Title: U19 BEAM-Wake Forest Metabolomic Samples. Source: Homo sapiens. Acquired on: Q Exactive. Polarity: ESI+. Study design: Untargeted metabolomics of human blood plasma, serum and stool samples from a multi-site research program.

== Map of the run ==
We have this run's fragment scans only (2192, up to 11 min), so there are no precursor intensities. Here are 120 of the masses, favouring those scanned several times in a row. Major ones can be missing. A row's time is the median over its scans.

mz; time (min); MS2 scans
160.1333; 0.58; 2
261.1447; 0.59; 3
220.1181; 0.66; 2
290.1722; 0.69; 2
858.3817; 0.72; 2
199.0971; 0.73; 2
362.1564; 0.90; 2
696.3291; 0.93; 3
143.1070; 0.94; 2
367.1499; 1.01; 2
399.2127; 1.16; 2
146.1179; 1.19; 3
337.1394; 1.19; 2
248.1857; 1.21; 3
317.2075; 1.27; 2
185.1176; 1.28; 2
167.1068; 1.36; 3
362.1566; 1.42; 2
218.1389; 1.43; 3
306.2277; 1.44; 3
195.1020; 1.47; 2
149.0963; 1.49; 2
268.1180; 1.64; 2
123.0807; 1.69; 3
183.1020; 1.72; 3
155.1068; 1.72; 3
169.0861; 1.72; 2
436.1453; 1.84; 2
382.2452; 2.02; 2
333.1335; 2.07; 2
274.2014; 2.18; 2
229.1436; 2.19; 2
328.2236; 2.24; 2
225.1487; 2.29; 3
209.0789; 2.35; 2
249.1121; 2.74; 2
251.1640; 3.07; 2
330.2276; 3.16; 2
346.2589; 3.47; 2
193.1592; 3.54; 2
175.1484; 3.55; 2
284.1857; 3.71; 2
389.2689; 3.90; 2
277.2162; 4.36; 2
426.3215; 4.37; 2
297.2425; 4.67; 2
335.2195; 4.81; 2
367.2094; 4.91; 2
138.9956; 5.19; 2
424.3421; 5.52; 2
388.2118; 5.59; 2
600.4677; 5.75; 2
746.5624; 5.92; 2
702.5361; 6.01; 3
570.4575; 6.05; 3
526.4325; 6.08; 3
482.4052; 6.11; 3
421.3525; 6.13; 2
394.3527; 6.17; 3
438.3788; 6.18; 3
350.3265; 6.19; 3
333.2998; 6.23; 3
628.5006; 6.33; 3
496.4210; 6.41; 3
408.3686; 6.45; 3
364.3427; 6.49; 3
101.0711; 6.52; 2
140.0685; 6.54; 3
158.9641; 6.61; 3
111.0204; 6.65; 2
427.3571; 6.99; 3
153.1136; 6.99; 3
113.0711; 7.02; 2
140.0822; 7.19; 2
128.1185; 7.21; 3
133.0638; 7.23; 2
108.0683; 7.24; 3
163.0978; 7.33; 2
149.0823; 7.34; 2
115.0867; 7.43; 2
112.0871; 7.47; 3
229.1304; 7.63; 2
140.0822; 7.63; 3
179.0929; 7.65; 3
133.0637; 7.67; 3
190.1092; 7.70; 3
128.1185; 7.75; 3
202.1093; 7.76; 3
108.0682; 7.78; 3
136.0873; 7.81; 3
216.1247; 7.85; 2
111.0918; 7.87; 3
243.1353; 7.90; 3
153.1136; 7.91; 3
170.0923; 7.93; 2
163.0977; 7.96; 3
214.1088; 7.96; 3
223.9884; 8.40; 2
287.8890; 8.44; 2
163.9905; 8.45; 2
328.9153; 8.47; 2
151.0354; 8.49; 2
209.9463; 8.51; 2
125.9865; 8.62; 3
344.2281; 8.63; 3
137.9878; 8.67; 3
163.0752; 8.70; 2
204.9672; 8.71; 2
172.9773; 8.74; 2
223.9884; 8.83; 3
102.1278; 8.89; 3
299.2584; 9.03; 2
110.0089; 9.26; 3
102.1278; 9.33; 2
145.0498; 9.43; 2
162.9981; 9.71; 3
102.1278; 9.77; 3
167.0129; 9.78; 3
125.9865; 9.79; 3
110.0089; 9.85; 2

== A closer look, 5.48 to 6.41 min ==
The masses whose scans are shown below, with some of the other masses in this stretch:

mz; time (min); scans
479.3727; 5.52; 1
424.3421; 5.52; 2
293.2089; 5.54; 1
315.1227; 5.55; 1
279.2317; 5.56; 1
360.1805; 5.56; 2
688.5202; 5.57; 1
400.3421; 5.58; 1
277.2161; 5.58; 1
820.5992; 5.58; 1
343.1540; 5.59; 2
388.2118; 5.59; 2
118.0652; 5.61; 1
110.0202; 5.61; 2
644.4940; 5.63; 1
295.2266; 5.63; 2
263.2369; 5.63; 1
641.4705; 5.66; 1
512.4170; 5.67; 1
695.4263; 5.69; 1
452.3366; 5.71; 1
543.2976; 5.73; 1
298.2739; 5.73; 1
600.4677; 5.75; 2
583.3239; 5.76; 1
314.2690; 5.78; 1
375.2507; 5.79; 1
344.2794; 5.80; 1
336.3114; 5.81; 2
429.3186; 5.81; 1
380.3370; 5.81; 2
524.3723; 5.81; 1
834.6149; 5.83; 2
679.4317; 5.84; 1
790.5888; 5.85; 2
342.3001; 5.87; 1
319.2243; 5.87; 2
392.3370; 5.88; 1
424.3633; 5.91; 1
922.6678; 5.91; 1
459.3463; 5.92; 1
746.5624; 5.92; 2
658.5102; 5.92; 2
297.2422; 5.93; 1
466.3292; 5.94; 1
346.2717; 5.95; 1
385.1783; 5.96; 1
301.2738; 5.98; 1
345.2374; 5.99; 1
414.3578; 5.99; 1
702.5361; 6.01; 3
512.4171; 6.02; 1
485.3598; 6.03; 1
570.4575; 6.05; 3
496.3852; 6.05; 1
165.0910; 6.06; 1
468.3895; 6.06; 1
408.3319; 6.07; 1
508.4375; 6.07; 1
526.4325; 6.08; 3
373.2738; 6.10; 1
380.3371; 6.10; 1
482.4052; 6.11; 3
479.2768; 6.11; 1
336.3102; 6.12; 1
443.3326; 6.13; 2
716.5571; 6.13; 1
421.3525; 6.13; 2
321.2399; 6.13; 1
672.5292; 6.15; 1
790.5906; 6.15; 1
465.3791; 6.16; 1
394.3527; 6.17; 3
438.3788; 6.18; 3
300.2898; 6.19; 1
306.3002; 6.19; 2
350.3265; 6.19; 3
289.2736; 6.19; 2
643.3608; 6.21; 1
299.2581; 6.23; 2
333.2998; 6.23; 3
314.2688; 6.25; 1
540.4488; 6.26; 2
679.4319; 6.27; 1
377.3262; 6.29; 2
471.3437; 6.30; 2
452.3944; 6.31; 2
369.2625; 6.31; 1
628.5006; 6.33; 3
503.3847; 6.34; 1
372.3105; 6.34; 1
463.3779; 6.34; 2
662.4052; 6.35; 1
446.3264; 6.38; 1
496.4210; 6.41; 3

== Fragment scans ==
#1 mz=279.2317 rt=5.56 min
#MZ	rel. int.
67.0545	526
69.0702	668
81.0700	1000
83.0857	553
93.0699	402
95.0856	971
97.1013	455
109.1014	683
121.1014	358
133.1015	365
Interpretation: Ion formula C18H31O2+; adduct and structure open. Class: Fatty Acyls.
Peaks:
  133.1015 C10H13+ loss of C8H18O2
  121.1014 C9H13+ loss of C9H18O2
  109.1014 C8H13+ loss of C10H18O2
  97.1013 C7H13+ loss of C11H18O2
  95.0856 C7H11+ loss of C11H20O2
  93.0699 C7H9+ loss of C11H22O2
  83.0857 C6H11+ loss of C12H20O2
  81.0700 C6H9+ loss of C12H22O2
  69.0702 C5H9+
  67.0545 C5H7+

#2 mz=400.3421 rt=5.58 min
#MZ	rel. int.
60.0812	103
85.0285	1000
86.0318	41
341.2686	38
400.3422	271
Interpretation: Ion formula C23H46NO4+; adduct and structure open. Class: Fatty Acyls.
Peaks:
  400.3422 precursor
  85.0285 C4H5O2+
  60.0812 C3H10N+

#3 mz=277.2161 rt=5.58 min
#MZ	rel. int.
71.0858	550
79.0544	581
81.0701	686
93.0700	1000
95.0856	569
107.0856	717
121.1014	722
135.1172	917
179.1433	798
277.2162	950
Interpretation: Ion formula C18H29O2+; adduct and structure open.
Peaks:
  277.2162 precursor
  179.1433 C12H19O+ loss of C6H10O
  135.1172 C10H15+ loss of C8H14O2
  121.1014 C9H13+ loss of C9H16O2
  107.0856 C8H11+ loss of C10H18O2
  95.0856 C7H11+ loss of C11H18O2
  93.0700 C7H9+ loss of C11H20O2
  81.0701 C6H9+ loss of C12H20O2
  79.0544 C6H7+ loss of C12H22O2
  71.0858 C5H11+

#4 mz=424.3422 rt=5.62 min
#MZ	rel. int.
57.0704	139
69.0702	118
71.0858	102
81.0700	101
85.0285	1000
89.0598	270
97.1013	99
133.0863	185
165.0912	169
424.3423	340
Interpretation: [M+H]+ of CAR 18:2, C25H45NO4 (rule-based lipid annotation).
Peaks:
  424.3423 precursor
  165.0912 C10H13O2+
  97.1013 C7H13+
  85.0285 C4H5O2+
  81.0700 C6H9+
  71.0858 C5H11+
  69.0702 C5H9+
  57.0704 C4H9+

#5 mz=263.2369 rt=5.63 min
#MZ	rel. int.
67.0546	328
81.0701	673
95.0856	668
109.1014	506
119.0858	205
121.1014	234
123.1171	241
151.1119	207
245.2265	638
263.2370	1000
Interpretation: Ion formula C18H31O+; adduct and structure open. Class: Fatty Acyls.
Peaks:
  263.2370 precursor
  245.2265 C18H29+ loss of H2O
  151.1119 C10H15O+ loss of C8H16
  123.1171 C9H15+ loss of C9H16O
  121.1014 C9H13+ loss of C9H18O
  119.0858 C9H11+ loss of C9H20O
  109.1014 C8H13+ loss of C10H18O
  95.0856 C7H11+ loss of C11H20O
  81.0701 C6H9+ loss of C12H22O
  67.0546 C5H7+ loss of C13H24O

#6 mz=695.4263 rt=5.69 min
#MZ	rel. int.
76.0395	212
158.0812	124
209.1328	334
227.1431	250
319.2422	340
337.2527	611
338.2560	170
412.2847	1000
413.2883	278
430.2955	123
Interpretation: Best ion formula, uncertain: C40H59N2O8+.
Peaks:
  430.2955 C26H40NO4+
  412.2847 C26H38NO3+
  337.2527 C24H33O+
  319.2422 C24H31+
  227.1431 C16H19O+
  209.1328 C16H17+
  158.0812 C7H12NO3+
  76.0395 C2H6NO2+

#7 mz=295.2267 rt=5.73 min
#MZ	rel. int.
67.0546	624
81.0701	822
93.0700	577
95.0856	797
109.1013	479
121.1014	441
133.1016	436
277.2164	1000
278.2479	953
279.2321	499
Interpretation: Ion formula C18H31O3+; adduct and structure open.
Peaks:
  277.2164 C18H29O2+ loss of H2O
  133.1016 C10H13+ loss of C8H18O3
  121.1014 C9H13+ loss of C9H18O3
  109.1013 C8H13+ loss of C10H18O3
  95.0856 C7H11+
  93.0700 C7H9+
  81.0701 C6H9+
  67.0546 C5H7+

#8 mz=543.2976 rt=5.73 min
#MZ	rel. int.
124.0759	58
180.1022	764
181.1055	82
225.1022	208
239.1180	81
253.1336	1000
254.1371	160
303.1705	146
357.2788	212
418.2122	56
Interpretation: Fragments with one fitting formula: 124.0759 C7H10NO+.

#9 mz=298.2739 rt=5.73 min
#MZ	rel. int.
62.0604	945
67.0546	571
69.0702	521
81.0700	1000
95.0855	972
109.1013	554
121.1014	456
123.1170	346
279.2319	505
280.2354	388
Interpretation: Lipid: NAE 16:1 (C18H35NO2, [M+H]+).
Peaks:
  123.1170 C9H15+ loss of C9H21NO2
  121.1014 C9H13+
  109.1013 C8H13+ loss of C10H23NO2
  95.0855 C7H11+
  81.0700 C6H9+
  69.0702 C5H9+
  67.0546 C5H7+
  62.0604 C2H8NO+

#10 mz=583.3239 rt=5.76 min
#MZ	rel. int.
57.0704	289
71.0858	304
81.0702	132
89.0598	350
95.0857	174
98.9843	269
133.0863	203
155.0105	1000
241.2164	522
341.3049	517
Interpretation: Likely the lipid LPI 18:0 (C27H53O12P, [M+H-H2O]+).
Peaks:
  341.3049 C21H41O3+
  241.2164 C15H29O2+
  155.0105 C3H8O5P+
  133.0863 C6H13O3+
  98.9843 H4O4P+
  95.0857 C7H11+
  89.0598 C4H9O2+
  81.0702 C6H9+
  71.0858 C5H11+
  57.0704 C4H9+

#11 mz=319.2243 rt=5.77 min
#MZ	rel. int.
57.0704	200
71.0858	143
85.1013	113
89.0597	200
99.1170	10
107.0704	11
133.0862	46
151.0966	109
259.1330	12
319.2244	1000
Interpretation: Ion formula C18H32NaO3+; adduct and structure open. This ion alone may not settle the call.
Peaks:
  319.2244 precursor
  107.0704 C4H11O3+
  99.1170 C7H15+
  85.1013 C6H13+
  71.0858 C5H11+
  57.0704 C4H9+

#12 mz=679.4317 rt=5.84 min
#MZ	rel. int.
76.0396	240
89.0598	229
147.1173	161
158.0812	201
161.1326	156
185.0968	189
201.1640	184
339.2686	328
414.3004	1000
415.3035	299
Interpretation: Fragments with one fitting formula: 161.1326 C12H17+, 158.0812 C7H12NO3+, 147.1173 C11H15+, 89.0598 C4H9O2+, 76.0396 C2H6NO2+.

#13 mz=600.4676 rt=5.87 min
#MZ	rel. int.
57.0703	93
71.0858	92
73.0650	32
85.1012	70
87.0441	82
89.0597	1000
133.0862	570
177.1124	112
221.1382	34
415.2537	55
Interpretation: [M+NH4]+, C30H62O10, CCCCCCCCCCCCOCCOCCOCCOCCOCCOCCOCCOCCOCCO, Polidocanol [level 2] Chain, branch and double-bond positions are not determined. Belongs to Organic oxygen compounds / Organooxygen compounds.
Peaks:
  177.1124 C8H17O4+
  133.0862 C6H13O3+
  89.0597 C4H9O2+
  85.1012 C6H13+
  73.0650 C4H9O+
  71.0858 C5H11+
  57.0703 C4H9+

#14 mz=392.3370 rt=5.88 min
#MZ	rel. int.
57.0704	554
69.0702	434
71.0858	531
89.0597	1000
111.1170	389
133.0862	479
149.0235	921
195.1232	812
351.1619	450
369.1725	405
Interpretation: Ion formula C21H46NO5+; adduct and structure open. Class: Organooxygen compounds.
Peaks:
  195.1232 C8H19O5+ loss of C13H27N
  111.1170 C8H15+
  71.0858 C5H11+
  69.0702 C5H9+
  57.0704 C4H9+

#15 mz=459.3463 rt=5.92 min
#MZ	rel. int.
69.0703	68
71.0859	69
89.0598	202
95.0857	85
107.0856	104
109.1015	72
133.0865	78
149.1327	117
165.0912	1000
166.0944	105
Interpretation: C29H47O4+; most likely C29H46O4 as [M+H]+. No structure assigned. A better scan would help confirm this.
Peaks:
  165.0912 C10H13O2+
  149.1327 C11H17+
  109.1015 C8H13+
  107.0856 C8H11+
  95.0857 C7H11+
  71.0859 C5H11+
  69.0703 C5H9+

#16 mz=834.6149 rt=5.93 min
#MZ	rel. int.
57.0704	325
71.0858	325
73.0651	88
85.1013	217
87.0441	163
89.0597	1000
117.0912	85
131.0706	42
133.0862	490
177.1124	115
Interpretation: C41H88NO15+; most likely C41H84O15 as [M+NH4]+. No structure assigned. Class: Organooxygen compounds.
Peaks:
  177.1124 C8H17O4+
  133.0862 C6H13O3+
  131.0706 C6H11O3+
  117.0912 C6H13O2+
  89.0597 C4H9O2+
  87.0441 C4H7O2+
  85.1013 C6H13+
  73.0651 C4H9O+
  71.0858 C5H11+
  57.0704 C4H9+
Ranked candidates for C41H84O15 [M+NH4]+:
  CCCCCCCCCCCCCOCCOCCOCCOCCOCCOCCOCCOCCOCCOCCOCCOCCOCCOCCO (0.28)
  CC(C)CCCCCCCCCCOCCOCCOCCOCCOCCOCCOCCOCCOCCOCCOCCOCCOCCOCCO (0.06)
  something else (0.66)

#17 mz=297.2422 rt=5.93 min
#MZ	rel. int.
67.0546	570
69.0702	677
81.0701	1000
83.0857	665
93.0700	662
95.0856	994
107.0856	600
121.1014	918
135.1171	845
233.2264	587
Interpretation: Ion formula C18H33O3+; adduct and structure open.
Peaks:
  233.2264 C17H29+ loss of CH2O2 + H2O
  135.1171 C10H15+ loss of C8H18O3
  121.1014 C9H13+ loss of C9H20O3
  107.0856 C8H11+ loss of C10H22O3
  95.0856 C7H11+
  93.0700 C7H9+
  83.0857 C6H11+
  81.0701 C6H9+
  69.0702 C5H9+
  67.0546 C5H7+

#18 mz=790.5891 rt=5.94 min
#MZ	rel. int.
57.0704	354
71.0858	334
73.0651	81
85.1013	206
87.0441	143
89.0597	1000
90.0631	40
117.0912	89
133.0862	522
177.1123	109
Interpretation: C39H84NO14+; most likely C39H80O14 as [M+NH4]+. No structure assigned. Class: Organooxygen compounds.
Peaks:
  177.1123 C8H17O4+
  133.0862 C6H13O3+
  117.0912 C6H13O2+
  89.0597 C4H9O2+
  87.0441 C4H7O2+
  85.1013 C6H13+
  73.0651 C4H9O+
  71.0858 C5H11+
  57.0704 C4H9+
Ranked candidates for C39H80O14 [M+NH4]+:
  CCCCCCCCCCCCCOCCOCCOCCOCCOCCOCCOCCOCCOCCOCCOCCOCCOCCO (0.26)
  CC(C)CCCCCCCCCCOCCOCCOCCOCCOCCOCCOCCOCCOCCOCCOCCOCCOCCO (0.05)
  something else (0.69)

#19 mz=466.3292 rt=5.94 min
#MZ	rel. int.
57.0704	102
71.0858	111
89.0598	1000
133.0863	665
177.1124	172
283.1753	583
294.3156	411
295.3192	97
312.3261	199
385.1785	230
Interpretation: Tentatively the lipid LPE O-18:1 (C23H48NO6P, [M+H]+).
Peaks:
  312.3261 C20H42NO+ loss of C3H7O5P
  294.3156 C20H40N+ loss of C3H9O6P
  71.0858 C5H11+
  57.0704 C4H9+

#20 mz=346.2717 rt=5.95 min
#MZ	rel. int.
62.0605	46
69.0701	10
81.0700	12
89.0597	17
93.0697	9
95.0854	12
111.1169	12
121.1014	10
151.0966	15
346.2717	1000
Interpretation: Tentatively the lipid NAE 18:2 (C20H37NO2, [M+Na]+). This ion alone may not settle the call.
Peaks:
  346.2717 precursor
  121.1014 C9H13+
  111.1169 C8H15+
  95.0854 C7H11+
  93.0697 C7H9+
  81.0700 C6H9+
  69.0701 C5H9+
  62.0605 C2H8NO+

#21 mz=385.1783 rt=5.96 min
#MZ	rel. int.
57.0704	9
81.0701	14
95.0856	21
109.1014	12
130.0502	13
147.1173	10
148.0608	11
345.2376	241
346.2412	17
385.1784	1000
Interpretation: Fragments with one fitting formula: 130.0502 C5H8NO3+, 95.0856 C7H11+, 81.0701 C6H9+.

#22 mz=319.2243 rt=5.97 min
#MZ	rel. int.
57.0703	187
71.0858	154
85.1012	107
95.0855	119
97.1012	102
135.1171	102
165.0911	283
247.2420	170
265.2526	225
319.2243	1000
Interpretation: Best ion formula, uncertain: C18H32NaO3+.
Peaks:
  319.2243 precursor
  165.0911 C10H13O2+
  135.1171 C10H15+ loss of C8H17NaO3
  97.1012 C7H13+
  95.0855 C7H11+
  85.1012 C6H13+
  71.0858 C5H11+
  57.0703 C4H9+

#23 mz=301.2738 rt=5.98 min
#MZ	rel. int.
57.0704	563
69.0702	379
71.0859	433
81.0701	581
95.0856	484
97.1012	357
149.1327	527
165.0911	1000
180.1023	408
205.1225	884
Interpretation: C18H37O3+; most likely C18H36O3 as [M+H]+. No structure assigned.
Peaks:
  149.1327 C11H17+
  97.1012 C7H13+
  95.0856 C7H11+
  81.0701 C6H9+
  71.0859 C5H11+
  69.0702 C5H9+
  57.0704 C4H9+

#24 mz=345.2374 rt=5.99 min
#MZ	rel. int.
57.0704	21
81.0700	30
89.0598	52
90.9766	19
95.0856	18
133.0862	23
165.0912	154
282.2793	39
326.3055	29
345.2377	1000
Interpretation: Appears at about the same time as scan 23, and the two masses fit one molecule, C18H36O3, as [M+H]+ there and [M+2Na-H]+ here. Going by this scan only: Fragments with one fitting formula: 133.0862 C6H13O3+, 95.0856 C7H11+, 89.0598 C4H9O2+, 81.0700 C6H9+, 57.0704 C4H9+.

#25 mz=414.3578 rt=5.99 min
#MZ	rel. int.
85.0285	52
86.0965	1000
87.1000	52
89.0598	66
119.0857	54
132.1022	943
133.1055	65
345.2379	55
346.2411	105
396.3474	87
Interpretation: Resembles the [M+H]+ spectrum of 3-hydroxyhexadecanoyl leucine (CCCCCCCCCCCCCC(O)CC(=O)NC(CC(C)C)C(=O)O, m/z 386.3265); the precursor differs by +C2H4. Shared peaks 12, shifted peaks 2. Ion C24H48NO4+, neutral C24H47NO4. Reads as C2H4 more (chain two carbons longer, or two methyls). Treat the relationship as a lead only.
Peaks:
  396.3474 C24H46NO3+ loss of H2O
  132.1022 C6H14NO2+
  86.0965 C5H12N+

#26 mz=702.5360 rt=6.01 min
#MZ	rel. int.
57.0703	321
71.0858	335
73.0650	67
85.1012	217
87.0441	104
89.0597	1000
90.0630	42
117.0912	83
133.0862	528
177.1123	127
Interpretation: C35H76NO12+; most likely C35H72O12 as [M+NH4]+. No structure assigned. Class: Organooxygen compounds.
Peaks:
  177.1123 C8H17O4+
  133.0862 C6H13O3+
  117.0912 C6H13O2+
  89.0597 C4H9O2+
  87.0441 C4H7O2+
  85.1012 C6H13+
  73.0650 C4H9O+
  71.0858 C5H11+
  57.0703 C4H9+

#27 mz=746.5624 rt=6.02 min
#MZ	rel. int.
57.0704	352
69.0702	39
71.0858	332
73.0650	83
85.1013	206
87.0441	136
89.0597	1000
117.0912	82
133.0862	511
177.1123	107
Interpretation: C37H80NO13+; most likely C37H76O13 as [M+NH4]+. No structure assigned. Class: Organooxygen compounds.
Peaks:
  177.1123 C8H17O4+
  133.0862 C6H13O3+
  117.0912 C6H13O2+
  89.0597 C4H9O2+
  87.0441 C4H7O2+
  85.1013 C6H13+
  73.0650 C4H9O+
  71.0858 C5H11+
  57.0704 C4H9+

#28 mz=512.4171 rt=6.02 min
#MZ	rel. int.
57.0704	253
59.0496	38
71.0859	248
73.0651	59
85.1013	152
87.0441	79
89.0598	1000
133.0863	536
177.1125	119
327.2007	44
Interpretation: Tentatively Dodecylheptaglycol, CCCCCCCCCCCCOCCOCCOCCOCCOCCOCCOCCO or a related isomer (C26H54O8, [M+NH4]+). Class: Organooxygen compounds.
Peaks:
  177.1125 C8H17O4+
  133.0863 C6H13O3+
  89.0598 C4H9O2+
  87.0441 C4H7O2+
  85.1013 C6H13+
  73.0651 C4H9O+
  71.0859 C5H11+
  57.0704 C4H9+

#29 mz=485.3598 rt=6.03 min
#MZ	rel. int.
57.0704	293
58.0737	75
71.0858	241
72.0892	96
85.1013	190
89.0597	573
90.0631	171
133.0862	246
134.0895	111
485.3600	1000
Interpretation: C29H50NaO4+; most likely C29H50O4 as [M+Na]+. No structure assigned. This ion alone may not settle the call.
Peaks:
  485.3600 precursor
  85.1013 C6H13+
  71.0858 C5H11+
  57.0704 C4H9+

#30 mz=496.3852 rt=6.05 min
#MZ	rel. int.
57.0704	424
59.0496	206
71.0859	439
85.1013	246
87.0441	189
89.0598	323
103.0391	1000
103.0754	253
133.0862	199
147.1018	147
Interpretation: Tentatively CCCCCCCCCCCCCOCCOCCOCCOCCOCCOCC(=O)O or a related isomer (C25H50O8, [M+NH4]+). Class: Carboxylic acids and derivatives.
Peaks:
  147.1018 C7H15O3+
  133.0862 C6H13O3+
  103.0754 C5H11O2+
  103.0391 C4H7O3+
  89.0598 C4H9O2+
  87.0441 C4H7O2+
  85.1013 C6H13+
  71.0859 C5H11+
  59.0496 C3H7O+
  57.0704 C4H9+

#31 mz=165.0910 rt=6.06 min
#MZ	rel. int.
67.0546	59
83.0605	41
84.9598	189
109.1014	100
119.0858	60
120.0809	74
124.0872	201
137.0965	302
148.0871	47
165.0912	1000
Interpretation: Losses from the precursor: CO to 137.0965, CH2O2 to 119.0858. Fragments with one fitting formula: 148.0871 C8H10N3+, 137.0965 C9H13O+, 124.0872 C6H10N3+, 120.0809 C8H10N+, 119.0858 C9H11+, 109.1014 C8H13+, 67.0546 C5H7+.

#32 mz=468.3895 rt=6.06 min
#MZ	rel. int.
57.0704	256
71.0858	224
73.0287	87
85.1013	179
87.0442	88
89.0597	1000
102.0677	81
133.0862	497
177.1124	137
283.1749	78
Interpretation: Tentatively Hexaethylene glycol monododecyl ether, CCCCCCCCCCCCOCCOCCOCCOCCOCCOCCO or a related isomer (C24H50O7, [M+NH4]+). Class: Organooxygen compounds.
Peaks:
  283.1749 C12H27O7+ loss of C12H27N
  87.0442 C4H7O2+
  85.1013 C6H13+
  73.0287 C3H5O2+
  71.0858 C5H11+
  57.0704 C4H9+

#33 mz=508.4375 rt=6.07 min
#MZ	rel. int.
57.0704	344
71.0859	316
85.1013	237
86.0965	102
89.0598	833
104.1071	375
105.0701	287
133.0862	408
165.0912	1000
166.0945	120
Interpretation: Fragments with one fitting formula: 133.0862 C6H13O3+, 105.0701 C8H9+, 104.1071 C5H14NO+, 89.0598 C4H9O2+, 86.0965 C5H12N+, 85.1013 C6H13+, 71.0859 C5H11+, 57.0704 C4H9+.

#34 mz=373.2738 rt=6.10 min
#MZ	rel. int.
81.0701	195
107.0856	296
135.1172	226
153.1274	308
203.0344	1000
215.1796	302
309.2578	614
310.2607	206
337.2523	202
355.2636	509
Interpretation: Ion formula C24H37O3+; adduct and structure open. Class: Steroids and steroid derivatives.
Peaks:
  355.2636 C24H35O2+ loss of H2O
  337.2523 C24H33O+ loss of 2 H2O
  309.2578 C23H33+ loss of CH2O2 + H2O
  215.1796 C16H23+ loss of C8H14O3
  153.1274 C10H17O+
  135.1172 C10H15+
  107.0856 C8H11+
  81.0701 C6H9+

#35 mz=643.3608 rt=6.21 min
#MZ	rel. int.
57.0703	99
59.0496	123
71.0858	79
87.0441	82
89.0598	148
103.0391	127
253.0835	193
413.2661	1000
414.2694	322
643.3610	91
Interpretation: Best ion formula, uncertain: C38H52NaO7+.
Peaks:
  643.3610 precursor
  413.2661 C24H38NaO4+
  253.0835 C14H14NaO3+
  103.0391 C4H7O3+
  87.0441 C4H7O2+
  71.0858 C5H11+
  59.0496 C3H7O+
  57.0703 C4H9+

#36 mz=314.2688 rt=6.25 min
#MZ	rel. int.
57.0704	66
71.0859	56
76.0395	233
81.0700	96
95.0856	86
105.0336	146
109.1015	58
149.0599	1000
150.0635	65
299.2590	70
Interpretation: [M+H]+ of C18H35NO3; probably N-palmitoylglycine, CCCCCCCCCCCCCCCC(=O)NCC(=O)O or a near isomer.

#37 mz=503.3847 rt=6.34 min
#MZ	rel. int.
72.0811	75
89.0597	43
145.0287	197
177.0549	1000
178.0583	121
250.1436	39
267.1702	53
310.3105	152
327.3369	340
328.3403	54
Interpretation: C30H51N2O4+; most likely C30H50N2O4 as [M+H]+. No structure assigned.
Peaks:
  327.3369 C20H43N2O+ loss of C10H8O3
  310.3105 C20H40NO+ loss of C10H11NO3
  267.1702 C14H23N2O3+
  177.0549 C10H9O3+
  145.0287 C9H5O2+
  72.0811 C4H10N+
Ranked candidates for C30H50N2O4 [M+H]+:
  CCCCCCCCCCCCCCCC(=O)NCCCCNC(=O)C=Cc1ccc(O)c(OC)c1 (in silico) (0.21)
  something else (0.79)

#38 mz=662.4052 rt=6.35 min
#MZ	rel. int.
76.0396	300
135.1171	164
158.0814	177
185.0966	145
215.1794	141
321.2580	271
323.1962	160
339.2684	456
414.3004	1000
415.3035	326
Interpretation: Fragments with one fitting formula: 158.0814 C7H12NO3+, 135.1171 C10H15+, 76.0396 C2H6NO2+.

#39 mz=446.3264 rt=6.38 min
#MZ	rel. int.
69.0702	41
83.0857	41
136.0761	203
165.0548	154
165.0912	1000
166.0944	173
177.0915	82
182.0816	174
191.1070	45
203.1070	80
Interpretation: Level 3: C27H43NO4 | [M+H]+ | FA 18:1 amide of tyrosine or isomer. Class: N-acyl amide.
Peaks:
  191.1070 C12H15O2+
  182.0816 C9H12NO3+
  165.0912 C10H13O2+
  165.0548 C9H9O3+
  136.0761 C8H10NO+
  83.0857 C6H11+
  69.0702 C5H9+

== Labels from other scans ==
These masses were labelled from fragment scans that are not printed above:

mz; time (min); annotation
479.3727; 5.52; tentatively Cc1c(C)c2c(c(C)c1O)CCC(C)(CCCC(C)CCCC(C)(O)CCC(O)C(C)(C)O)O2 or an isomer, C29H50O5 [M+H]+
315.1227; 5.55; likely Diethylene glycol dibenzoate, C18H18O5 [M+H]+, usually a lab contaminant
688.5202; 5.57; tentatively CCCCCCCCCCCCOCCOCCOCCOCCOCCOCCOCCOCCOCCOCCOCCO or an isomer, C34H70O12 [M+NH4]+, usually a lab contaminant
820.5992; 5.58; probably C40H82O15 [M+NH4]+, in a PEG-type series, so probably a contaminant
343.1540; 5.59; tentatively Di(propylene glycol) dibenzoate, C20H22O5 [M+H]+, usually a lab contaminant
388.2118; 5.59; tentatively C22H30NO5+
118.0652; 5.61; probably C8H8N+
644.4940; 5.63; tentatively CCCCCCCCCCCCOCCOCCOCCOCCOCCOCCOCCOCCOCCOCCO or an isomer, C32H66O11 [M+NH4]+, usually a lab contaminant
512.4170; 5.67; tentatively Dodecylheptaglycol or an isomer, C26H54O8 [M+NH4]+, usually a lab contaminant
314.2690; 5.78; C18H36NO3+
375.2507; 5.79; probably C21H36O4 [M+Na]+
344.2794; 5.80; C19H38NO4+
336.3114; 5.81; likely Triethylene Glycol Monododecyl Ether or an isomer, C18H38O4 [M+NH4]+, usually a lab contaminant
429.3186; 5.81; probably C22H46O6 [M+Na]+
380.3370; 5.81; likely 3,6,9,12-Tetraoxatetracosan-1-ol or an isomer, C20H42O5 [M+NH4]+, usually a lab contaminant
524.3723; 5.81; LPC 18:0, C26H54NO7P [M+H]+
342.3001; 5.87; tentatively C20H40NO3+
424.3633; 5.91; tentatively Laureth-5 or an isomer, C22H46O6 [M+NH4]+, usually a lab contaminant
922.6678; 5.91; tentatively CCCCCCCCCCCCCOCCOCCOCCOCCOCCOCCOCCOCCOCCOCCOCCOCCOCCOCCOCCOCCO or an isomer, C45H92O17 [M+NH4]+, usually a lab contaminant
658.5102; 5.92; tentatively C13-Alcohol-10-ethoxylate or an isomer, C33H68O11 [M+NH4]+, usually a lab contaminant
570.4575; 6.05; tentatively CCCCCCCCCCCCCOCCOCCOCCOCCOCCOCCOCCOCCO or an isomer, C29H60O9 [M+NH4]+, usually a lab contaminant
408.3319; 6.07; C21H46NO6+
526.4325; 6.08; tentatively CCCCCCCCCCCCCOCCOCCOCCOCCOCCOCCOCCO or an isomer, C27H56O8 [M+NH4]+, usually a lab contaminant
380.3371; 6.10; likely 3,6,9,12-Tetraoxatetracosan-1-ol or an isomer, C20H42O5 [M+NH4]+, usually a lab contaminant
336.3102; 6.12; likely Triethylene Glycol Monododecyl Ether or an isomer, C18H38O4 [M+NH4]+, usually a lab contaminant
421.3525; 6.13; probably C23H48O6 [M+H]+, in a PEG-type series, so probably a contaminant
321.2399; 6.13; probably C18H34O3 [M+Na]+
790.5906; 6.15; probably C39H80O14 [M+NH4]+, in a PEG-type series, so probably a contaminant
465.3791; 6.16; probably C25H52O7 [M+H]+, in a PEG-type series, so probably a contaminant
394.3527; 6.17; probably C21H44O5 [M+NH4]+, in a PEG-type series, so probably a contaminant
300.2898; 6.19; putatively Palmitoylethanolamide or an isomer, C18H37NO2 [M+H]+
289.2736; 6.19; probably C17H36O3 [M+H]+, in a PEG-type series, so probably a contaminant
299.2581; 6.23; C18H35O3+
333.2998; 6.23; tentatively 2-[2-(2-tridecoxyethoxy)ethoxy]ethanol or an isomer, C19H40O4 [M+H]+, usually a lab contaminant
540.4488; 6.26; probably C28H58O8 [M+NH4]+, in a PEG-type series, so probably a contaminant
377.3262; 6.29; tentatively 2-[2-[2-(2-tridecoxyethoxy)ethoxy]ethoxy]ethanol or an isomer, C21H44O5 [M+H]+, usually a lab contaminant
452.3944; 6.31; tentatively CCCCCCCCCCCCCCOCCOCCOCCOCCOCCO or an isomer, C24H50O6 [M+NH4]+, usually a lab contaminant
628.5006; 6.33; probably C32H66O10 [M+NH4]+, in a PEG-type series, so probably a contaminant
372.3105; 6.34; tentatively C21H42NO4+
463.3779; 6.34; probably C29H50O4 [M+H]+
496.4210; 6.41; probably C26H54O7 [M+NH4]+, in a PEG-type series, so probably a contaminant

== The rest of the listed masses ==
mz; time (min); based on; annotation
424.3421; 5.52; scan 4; CAR 18:2, C25H45NO4 [M+H]+
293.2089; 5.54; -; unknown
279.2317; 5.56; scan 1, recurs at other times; C18H31O2+ (perhaps background, or a peak's tail)
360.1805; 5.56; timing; probably [M+NH4]+ of the molecule that gives 343.1540 (tentatively Di(propylene glycol) dibenzoate), usually a lab contaminant
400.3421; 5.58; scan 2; C23H46NO4+
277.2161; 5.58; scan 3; C18H29O2+
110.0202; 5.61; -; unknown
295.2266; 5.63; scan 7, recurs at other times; C18H31O3+ (perhaps background, or a peak's tail)
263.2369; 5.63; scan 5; C18H31O+
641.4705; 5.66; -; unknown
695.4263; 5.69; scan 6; tentatively C40H59N2O8+
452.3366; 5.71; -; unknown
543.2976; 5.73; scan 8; unknown
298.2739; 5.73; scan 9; NAE 16:1, C18H35NO2 [M+H]+
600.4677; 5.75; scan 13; putatively Polidocanol or an isomer, C30H62O10 [M+NH4]+, usually a lab contaminant
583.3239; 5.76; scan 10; likely LPI 18:0, C27H53O12P [M+H-H2O]+
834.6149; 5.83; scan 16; probably C41H84O15 [M+NH4]+, in a PEG-type series, so probably a contaminant
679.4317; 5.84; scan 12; unknown
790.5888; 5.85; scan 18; probably C39H80O14 [M+NH4]+, in a PEG-type series, so probably a contaminant
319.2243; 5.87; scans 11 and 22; probably C18H32NaO3+
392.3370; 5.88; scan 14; C21H46NO5+
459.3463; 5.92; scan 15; probably C29H46O4 [M+H]+
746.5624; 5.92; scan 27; probably C37H76O13 [M+NH4]+, in a PEG-type series, so probably a contaminant
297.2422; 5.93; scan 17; C18H33O3+
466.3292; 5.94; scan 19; tentatively LPE O-18:1, C23H48NO6P [M+H]+
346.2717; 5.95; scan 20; tentatively NAE 18:2, C20H37NO2 [M+Na]+
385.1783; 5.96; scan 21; unknown
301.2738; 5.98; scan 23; probably C18H36O3 [M+H]+
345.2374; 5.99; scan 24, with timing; probably [M+2Na-H]+ of the molecule that gives 301.2738 (C18H36O3)
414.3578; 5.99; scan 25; probably C24H47NO4 [M+H]+
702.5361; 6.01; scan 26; probably C35H72O12 [M+NH4]+, in a PEG-type series, so probably a contaminant
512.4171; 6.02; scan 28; tentatively Dodecylheptaglycol or an isomer, C26H54O8 [M+NH4]+, usually a lab contaminant
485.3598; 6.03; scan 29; probably C29H50O4 [M+Na]+
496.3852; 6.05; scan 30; tentatively CCCCCCCCCCCCCOCCOCCOCCOCCOCCOCC(=O)O or an isomer, C25H50O8 [M+NH4]+, usually a lab contaminant
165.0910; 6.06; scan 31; unknown
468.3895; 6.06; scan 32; tentatively Hexaethylene glycol monododecyl ether or an isomer, C24H50O7 [M+NH4]+, usually a lab contaminant
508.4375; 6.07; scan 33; unknown
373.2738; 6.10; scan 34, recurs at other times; C24H37O3+ (perhaps background, or a peak's tail)
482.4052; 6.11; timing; probably [M+NH4]+ of the molecule that gives 465.3791 (C25H52O7), in a PEG-type series, so probably a contaminant
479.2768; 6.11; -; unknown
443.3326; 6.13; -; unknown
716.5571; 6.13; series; likely an ethoxylated polymer, in a series with steps of C2H4O
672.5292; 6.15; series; likely an ethoxylated polymer, in a series with steps of C2H4O
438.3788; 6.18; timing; probably [M+NH4]+ of the molecule that gives 421.3525 (C23H48O6), in a PEG-type series, so probably a contaminant
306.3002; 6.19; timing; probably [M+NH4]+ of the molecule that gives 289.2736 (C17H36O3), in a PEG-type series, so probably a contaminant
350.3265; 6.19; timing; probably [M+NH4]+ of the molecule that gives 333.2998 (tentatively 2-[2-(2-tridecoxyethoxy)ethoxy]ethanol or an isomer), usually a lab contaminant
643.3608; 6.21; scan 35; tentatively C38H52NaO7+
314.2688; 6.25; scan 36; likely N-palmitoylglycine or an isomer, C18H35NO3 [M+H]+
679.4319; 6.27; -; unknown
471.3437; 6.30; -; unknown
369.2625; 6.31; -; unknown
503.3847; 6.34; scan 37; probably C30H50N2O4 [M+H]+
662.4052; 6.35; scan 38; unknown
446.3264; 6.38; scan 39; tentatively FA 18:1 amide of tyrosine or an isomer, C27H43NO4 [M+H]+

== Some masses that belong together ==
- At 5.59 min, 2 masses probably come from one molecule, tentatively Di(propylene glycol) dibenzoate (C20H22O5), usually a lab contaminant: 343.1540 [M+H]+ and 360.1805 [M+NH4]+.
- At 5.98 min, 2 masses probably come from one molecule, C18H36O3: 301.2738 [M+H]+ and 345.2374 [M+2Na-H]+.
- At 6.13 min, 2 masses probably come from one molecule, C23H48O6, in a PEG-type series, so probably a contaminant: 421.3525 [M+H]+ and 438.3788 [M+NH4]+.
- At 6.16 min, 2 masses probably come from one molecule, C25H52O7, in a PEG-type series, so probably a contaminant: 465.3791 [M+H]+ and 482.4052 [M+NH4]+.
- At 6.19 min, 2 masses probably come from one molecule, C17H36O3, in a PEG-type series, so probably a contaminant: 289.2736 [M+H]+ and 306.3002 [M+NH4]+.
- At 6.23 min, 2 masses probably come from one molecule, tentatively 2-[2-(2-tridecoxyethoxy)ethoxy]ethanol or an isomer (C19H40O4), usually a lab contaminant: 333.2998 [M+H]+ and 350.3265 [M+NH4]+.